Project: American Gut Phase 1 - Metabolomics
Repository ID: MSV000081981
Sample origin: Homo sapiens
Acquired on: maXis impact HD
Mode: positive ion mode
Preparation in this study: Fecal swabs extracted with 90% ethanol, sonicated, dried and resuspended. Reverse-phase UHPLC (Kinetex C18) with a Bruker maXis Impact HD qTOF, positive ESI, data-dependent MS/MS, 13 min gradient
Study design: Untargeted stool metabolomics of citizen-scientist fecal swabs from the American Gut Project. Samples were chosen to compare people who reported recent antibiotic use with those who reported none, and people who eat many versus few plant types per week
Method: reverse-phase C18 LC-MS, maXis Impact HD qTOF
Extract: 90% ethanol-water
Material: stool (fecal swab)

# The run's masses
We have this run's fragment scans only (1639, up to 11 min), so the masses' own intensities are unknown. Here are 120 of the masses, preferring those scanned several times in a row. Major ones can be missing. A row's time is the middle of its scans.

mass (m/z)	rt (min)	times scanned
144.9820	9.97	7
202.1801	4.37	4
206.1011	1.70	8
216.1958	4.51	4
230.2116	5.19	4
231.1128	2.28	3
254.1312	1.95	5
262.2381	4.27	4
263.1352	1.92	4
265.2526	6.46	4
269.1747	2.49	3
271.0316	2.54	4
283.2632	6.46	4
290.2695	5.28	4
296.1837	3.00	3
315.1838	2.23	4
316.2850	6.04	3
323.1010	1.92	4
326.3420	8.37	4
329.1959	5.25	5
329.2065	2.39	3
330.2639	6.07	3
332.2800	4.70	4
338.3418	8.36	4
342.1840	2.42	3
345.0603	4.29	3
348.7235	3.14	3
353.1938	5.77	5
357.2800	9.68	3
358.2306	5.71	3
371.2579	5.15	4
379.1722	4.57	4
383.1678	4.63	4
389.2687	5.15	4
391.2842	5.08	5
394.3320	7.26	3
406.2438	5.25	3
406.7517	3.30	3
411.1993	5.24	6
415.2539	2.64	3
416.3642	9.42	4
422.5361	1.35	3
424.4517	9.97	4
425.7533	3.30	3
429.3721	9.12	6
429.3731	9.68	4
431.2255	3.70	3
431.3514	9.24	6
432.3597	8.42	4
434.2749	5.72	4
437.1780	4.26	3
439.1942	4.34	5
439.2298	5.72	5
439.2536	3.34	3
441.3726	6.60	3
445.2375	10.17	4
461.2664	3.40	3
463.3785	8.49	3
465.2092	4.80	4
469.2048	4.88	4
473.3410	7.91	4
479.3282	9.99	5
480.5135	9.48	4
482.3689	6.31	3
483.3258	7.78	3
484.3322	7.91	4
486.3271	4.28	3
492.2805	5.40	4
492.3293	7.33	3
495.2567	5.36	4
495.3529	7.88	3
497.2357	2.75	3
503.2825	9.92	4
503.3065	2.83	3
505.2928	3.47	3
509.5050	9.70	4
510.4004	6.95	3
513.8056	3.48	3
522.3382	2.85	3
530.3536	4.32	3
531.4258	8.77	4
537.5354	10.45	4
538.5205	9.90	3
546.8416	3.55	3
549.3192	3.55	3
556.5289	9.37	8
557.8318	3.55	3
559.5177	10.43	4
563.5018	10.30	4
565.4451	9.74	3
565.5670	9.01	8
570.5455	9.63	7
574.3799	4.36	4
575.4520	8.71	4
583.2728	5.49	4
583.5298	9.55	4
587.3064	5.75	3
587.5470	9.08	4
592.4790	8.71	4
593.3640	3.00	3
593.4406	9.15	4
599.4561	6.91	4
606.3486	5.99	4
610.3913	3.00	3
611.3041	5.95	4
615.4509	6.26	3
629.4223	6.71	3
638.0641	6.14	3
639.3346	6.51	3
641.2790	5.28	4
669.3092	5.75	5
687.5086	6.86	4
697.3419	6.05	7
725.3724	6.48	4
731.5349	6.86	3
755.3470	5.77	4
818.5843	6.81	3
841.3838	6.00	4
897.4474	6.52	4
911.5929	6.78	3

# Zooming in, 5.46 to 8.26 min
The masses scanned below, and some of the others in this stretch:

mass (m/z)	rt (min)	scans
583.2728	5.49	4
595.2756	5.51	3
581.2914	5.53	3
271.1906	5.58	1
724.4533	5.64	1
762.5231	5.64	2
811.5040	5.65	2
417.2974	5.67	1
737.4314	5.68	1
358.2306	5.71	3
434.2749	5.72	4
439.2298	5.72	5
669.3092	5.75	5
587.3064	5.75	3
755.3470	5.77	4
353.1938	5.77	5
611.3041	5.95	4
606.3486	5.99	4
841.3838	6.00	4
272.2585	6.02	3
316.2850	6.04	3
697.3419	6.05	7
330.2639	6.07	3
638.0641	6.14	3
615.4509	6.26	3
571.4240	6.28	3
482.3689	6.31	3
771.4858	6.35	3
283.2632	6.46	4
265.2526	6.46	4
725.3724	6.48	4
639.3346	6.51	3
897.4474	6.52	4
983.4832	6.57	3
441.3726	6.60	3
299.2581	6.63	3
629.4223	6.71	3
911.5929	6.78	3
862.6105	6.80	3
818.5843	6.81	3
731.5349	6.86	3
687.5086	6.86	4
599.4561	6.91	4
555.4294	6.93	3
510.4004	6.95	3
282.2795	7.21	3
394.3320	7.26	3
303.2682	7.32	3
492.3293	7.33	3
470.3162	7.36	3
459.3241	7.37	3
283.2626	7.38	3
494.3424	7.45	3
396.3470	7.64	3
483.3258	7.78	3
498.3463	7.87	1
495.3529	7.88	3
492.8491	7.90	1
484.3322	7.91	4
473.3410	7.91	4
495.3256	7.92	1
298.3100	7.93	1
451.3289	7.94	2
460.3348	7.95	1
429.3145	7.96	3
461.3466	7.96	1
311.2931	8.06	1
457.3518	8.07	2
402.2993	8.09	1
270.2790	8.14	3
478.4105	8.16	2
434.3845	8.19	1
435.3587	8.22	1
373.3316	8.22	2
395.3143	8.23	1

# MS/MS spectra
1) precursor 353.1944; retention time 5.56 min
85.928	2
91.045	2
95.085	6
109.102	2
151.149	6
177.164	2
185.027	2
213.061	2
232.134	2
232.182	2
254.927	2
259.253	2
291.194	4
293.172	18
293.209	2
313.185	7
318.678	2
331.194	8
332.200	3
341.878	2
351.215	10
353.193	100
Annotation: Ion formula C17H30NaO6+; adduct and structure open. A better scan would help confirm this.

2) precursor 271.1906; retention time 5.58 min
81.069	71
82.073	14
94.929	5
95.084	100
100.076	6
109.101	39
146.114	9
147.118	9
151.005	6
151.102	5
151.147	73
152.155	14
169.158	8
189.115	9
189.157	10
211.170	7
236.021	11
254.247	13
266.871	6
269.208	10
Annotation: Likely formula C15H26O4 ([M+H]+, ion C15H27O4+). A better scan would help confirm this. Estimated probability 0.84.
Peak assignments: m/z 81.069 C6H9+; m/z 95.084 C7H11+; m/z 109.101 C8H13+; m/z 151.147 C11H19+; m/z 169.158 C11H21O+

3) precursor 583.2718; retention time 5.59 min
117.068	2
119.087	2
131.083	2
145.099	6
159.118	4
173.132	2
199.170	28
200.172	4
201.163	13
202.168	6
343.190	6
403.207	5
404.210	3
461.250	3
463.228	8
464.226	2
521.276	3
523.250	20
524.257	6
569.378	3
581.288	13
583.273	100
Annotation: Tentative composition C27H44NaO12+. A better scan would help confirm this.

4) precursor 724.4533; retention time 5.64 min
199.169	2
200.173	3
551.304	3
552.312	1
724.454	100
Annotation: Tentative composition C34H68NaO14+. The selected precursor is its M+1 isotope peak.

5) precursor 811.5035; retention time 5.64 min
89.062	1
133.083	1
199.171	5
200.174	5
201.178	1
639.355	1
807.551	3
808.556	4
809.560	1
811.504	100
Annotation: Ion formula C38H76NaO16+; adduct and structure open. This ion alone may not settle the call.

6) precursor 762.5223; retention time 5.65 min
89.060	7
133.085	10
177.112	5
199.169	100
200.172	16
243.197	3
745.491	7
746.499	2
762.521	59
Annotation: Likely CCCCCCCCCC(=O)OCCOCCOCCOCCOCCOCCOCCOCCOCCOCCOCCOCCOCCO (C36H72O15, [M+NH4]+). Estimated probability 0.73. Likely class: Fatty Acyls.
Peak assignments: m/z 89.060 C4H9O2+; m/z 133.085 C6H13O3+; m/z 177.112 C8H17O4+; m/z 199.169 C12H23O2+; m/z 745.491 C36H73O15+ (loss of NH3); m/z 762.521 precursor
Possible structures for C36H72O15 [M+NH4]+ (probability): 0.73 CCCCCCCCCC(=O)OCCOCCOCCOCCOCCOCCOCCOCCOCCOCCOCCOCCOCCO; 0.27 none of these

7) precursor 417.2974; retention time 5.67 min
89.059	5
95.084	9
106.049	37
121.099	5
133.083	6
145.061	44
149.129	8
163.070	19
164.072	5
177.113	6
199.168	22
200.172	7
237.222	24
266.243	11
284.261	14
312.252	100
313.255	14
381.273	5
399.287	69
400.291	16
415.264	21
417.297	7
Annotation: Likely formula C21H40N2O6 ([M+H]+, ion C21H41N2O6+). A better scan would help confirm this. Estimated probability 0.78.
Peak assignments: m/z 106.049 C3H8NO3+; m/z 145.061 C5H9N2O3+; m/z 149.129 C6H17N2O2+; m/z 163.070 C5H11N2O4+; m/z 199.168 C12H23O2+; m/z 312.252 C18H34NO3+; m/z 381.273 C21H37N2O4+ (loss of 2 H2O); m/z 417.297 precursor
Possible structures for C21H40N2O6 [M+H]+ (probability): 0.12 CCCCCCCCCCCCCC(O)CC(=O)NCC(=O)NC(CO)C(=O)O (in silico); 0.03 CC(C)CCCCCCCCCCC(O)CC(=O)NCC(=O)NC(CO)C(=O)O (in silico); 0.85 none of these

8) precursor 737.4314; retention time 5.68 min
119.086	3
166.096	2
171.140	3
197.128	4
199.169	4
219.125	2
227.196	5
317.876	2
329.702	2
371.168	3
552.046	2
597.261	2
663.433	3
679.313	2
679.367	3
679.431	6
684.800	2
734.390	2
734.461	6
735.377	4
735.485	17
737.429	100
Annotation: Tentative composition C34H66NaO15+. This ion alone may not settle the call.

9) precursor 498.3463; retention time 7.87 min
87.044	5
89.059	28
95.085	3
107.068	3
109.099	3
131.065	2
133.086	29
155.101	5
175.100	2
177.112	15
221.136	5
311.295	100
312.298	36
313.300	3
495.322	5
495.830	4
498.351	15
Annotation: Low-mass fragments fit 133.086 C6H13O3+, 89.059 C4H9O2+. Commonly read as 133.086 (polyethylene glycol unit), 89.059 (polyethylene glycol unit), though other structures fit.

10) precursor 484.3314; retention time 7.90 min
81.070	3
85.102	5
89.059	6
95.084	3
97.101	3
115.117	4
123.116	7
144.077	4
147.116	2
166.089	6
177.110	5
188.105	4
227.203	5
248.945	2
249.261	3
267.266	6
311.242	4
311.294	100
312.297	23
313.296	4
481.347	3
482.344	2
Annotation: Low-mass fragments fit 123.116 C9H15+, 89.059 C4H9O2+.

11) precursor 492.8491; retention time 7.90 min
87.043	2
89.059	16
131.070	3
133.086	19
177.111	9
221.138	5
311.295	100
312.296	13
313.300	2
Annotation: Low-mass fragments fit 133.086 C6H13O3+, 89.059 C4H9O2+. Commonly read as 133.086 (polyethylene glycol unit), 89.059 (polyethylene glycol unit), though other structures fit.

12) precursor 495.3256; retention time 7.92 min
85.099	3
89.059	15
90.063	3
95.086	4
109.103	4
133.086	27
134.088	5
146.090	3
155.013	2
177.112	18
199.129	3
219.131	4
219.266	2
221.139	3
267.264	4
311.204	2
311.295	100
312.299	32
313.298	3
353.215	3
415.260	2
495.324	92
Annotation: Low-mass fragments fit 133.086 C6H13O3+, 89.059 C4H9O2+. Commonly read as 133.086 (polyethylene glycol unit), though other structures fit.

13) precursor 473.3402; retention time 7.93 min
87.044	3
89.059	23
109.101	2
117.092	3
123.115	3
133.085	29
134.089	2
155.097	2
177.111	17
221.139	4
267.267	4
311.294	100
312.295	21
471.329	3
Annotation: [M+Na]+ of C31H46O2; a weak lead is Phylloquinone, CC(=CCC1=C(C)C(=O)c2ccccc2C1=O)CCCC(C)CCCC(C)CCCC(C)C or something close to it. A better scan would help confirm this. Estimated probability 0.52.
Peak assignments: m/z 267.267 C18H35O+; m/z 311.294 C20H39O2+

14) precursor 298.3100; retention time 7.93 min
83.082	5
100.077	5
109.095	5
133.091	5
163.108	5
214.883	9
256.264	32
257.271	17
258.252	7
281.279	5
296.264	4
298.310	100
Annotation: Likely formula C19H39NO ([M+H]+, ion C19H40NO+).

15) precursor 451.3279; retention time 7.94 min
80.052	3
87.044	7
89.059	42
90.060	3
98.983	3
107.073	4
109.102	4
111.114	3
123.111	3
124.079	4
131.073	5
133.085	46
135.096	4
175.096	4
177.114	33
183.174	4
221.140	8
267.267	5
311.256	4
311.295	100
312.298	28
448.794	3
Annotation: Low-mass fragments fit 133.085 C6H13O3+, 89.059 C4H9O2+, 87.044 C4H7O2+. Commonly read as 133.085 (polyethylene glycol unit), 89.059 (polyethylene glycol unit), though other structures fit.

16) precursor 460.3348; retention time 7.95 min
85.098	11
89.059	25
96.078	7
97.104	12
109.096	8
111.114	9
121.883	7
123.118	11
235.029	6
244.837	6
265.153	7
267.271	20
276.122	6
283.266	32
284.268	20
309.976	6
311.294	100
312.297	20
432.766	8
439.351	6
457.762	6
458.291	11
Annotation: Low-mass fragments fit 89.059 C4H9O2+. Commonly read as 89.059 (polyethylene glycol unit), though other structures fit.

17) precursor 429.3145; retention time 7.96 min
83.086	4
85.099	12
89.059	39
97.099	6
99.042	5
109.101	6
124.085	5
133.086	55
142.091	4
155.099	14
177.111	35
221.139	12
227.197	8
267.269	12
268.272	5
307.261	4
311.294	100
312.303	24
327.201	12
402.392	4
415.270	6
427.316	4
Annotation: Low-mass fragments fit 133.086 C6H13O3+, 109.101 C8H13+, 89.059 C4H9O2+. Commonly read as 133.086 (polyethylene glycol unit), 89.059 (polyethylene glycol unit), though other structures fit.

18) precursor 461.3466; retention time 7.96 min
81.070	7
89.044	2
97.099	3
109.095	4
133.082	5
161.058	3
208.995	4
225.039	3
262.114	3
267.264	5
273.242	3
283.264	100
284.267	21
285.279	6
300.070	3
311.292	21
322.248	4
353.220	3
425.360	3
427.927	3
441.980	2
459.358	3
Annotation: Tentative composition C25H49O7+. A better scan would help confirm this.

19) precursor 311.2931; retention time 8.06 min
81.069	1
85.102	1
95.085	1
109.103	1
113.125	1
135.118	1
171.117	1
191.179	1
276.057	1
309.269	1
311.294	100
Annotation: Ion formula C20H39O2+; adduct and structure open. A better scan would help confirm this.

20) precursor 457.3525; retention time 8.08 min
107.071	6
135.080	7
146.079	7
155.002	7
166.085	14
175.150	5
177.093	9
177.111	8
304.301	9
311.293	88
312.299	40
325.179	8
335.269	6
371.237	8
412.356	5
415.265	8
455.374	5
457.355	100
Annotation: Neutral losses: C6H10O4 to 311.293. Low-mass fragments fit 135.080 C9H11O+.

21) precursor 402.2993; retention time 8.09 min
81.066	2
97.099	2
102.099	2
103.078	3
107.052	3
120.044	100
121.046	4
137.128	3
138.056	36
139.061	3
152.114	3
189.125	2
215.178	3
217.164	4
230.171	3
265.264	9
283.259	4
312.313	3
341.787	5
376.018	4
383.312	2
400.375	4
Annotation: Tentative composition C25H40NO3+. Estimated probability 0.73.
Peak assignments: m/z 120.044 C7H6NO+

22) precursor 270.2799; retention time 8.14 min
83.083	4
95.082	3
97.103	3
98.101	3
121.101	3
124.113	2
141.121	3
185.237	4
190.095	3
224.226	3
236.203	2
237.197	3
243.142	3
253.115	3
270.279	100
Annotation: Ion formula C17H36NO+; adduct and structure open. A better scan would help confirm this.

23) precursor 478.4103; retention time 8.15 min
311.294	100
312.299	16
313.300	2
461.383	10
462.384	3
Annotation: Ion formula C26H56NO6+; adduct and structure open. Some main peaks are unassigned, so the spectrum may be mixed.

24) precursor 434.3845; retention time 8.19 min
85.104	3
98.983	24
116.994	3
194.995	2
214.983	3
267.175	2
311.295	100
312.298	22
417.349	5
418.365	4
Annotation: Ion formula C24H52NO5+; adduct and structure open. Some main peaks are unassigned, so the spectrum may be mixed.

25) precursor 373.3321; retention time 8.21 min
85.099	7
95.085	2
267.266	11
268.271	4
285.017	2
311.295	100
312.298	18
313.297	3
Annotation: Ion formula C22H45O4+; adduct and structure open. A better scan would help confirm this.

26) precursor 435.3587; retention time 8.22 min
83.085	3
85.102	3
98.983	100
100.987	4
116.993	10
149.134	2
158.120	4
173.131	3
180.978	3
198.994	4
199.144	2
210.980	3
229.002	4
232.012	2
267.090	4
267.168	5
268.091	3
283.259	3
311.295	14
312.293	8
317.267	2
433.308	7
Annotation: Tentatively Tris(2-ethylhexyl)phosphate, CCCCC(CC)COP(=O)(OCC(CC)CCCC)OCC(CC)CCCC (C24H51O4P, [M+H]+). Estimated probability 0.53. Likely class: Organic phosphoric acids and derivatives. A better scan would help confirm this.
Peak assignments: m/z 98.983 H4O4P+
Possible structures for C24H51O4P [M+H]+ (probability): 0.53 Tris(2-ethylhexyl)phosphate, CCCCC(CC)COP(=O)(OCC(CC)CCCC)OCC(CC)CCCC; 0.06 trioctyl phosphate, CCCCCCCCOP(=O)(OCCCCCCCC)OCCCCCCCC; 0.41 none of these

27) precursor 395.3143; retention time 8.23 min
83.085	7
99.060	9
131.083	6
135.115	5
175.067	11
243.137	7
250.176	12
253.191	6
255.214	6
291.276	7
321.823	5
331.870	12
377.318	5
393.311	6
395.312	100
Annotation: Tentative composition C24H43O4+. A better scan would help confirm this.

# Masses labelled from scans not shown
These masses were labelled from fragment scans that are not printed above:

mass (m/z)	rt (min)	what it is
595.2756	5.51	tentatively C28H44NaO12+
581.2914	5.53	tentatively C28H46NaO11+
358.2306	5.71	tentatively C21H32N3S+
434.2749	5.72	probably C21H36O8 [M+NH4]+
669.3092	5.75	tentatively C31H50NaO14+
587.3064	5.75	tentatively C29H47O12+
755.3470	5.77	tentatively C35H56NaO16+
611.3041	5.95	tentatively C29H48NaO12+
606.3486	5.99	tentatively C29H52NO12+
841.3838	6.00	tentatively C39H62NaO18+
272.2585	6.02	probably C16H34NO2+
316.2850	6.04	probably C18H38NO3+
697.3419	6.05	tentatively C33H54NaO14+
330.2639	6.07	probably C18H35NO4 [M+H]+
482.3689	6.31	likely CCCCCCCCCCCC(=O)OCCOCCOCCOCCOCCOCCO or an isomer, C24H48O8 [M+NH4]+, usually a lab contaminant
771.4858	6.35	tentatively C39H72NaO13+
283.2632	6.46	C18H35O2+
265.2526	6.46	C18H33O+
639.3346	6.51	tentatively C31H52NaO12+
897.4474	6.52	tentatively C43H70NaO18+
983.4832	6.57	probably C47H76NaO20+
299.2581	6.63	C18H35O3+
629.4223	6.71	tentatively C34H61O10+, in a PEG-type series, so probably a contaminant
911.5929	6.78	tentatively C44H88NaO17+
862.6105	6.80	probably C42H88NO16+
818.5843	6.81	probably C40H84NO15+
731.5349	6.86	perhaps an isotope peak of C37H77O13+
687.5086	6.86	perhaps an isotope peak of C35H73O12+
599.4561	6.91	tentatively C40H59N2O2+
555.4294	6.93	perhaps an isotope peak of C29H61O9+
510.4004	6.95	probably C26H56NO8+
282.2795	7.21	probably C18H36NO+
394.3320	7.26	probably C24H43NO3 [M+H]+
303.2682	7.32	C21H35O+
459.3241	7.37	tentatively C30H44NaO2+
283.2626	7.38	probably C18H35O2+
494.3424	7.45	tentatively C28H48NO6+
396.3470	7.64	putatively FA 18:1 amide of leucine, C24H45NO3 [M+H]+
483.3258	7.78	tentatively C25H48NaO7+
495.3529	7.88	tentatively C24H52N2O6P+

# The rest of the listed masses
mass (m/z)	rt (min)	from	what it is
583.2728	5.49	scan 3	tentatively C27H44NaO12+
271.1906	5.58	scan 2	probably C15H26O4 [M+H]+
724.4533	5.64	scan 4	perhaps an isotope peak of C34H68NaO14+
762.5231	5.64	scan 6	likely CCCCCCCCCC(=O)OCCOCCOCCOCCOCCOCCOCCOCCOCCOCCOCCOCCOCCO, C36H72O15 [M+NH4]+, usually a lab contaminant
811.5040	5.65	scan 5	probably C38H76NaO16+
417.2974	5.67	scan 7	probably C21H40N2O6 [M+H]+
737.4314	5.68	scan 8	tentatively C34H66NaO15+
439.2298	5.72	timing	probably [M+Na]+ of the molecule that gives 434.2749 (C21H36O8)
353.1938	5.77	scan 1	probably C17H30NaO6+
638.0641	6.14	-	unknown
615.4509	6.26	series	likely an ethoxylated polymer, one of a series 44.026 Da apart in neutral mass
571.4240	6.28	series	likely an ethoxylated polymer, one of a series 44.026 Da apart in neutral mass
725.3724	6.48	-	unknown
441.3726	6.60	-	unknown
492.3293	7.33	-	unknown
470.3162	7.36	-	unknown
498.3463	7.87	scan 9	unknown
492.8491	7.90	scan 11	unknown
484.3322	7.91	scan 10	unknown
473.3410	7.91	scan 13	tentatively Phylloquinone or an isomer, C31H46O2 [M+Na]+
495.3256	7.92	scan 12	unknown
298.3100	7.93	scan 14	probably C19H39NO [M+H]+
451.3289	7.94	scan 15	unknown
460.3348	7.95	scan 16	unknown
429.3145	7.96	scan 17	unknown
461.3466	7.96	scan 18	tentatively C25H49O7+
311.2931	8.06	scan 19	probably C20H39O2+
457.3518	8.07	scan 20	unknown
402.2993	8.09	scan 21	tentatively C25H40NO3+
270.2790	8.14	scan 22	probably C17H36NO+
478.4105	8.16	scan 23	probably C26H56NO6+ (the spectrum may be mixed)
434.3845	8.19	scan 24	probably C24H52NO5+ (the spectrum may be mixed)
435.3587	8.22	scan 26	tentatively Tris(2-ethylhexyl)phosphate, C24H51O4P [M+H]+, usually a lab contaminant
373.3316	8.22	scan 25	probably C22H45O4+
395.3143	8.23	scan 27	tentatively C24H43O4+

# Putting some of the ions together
- At 5.72 min, 2 masses probably come from one molecule, C21H36O8: 434.2749 [M+NH4]+ and 439.2298 [M+Na]+.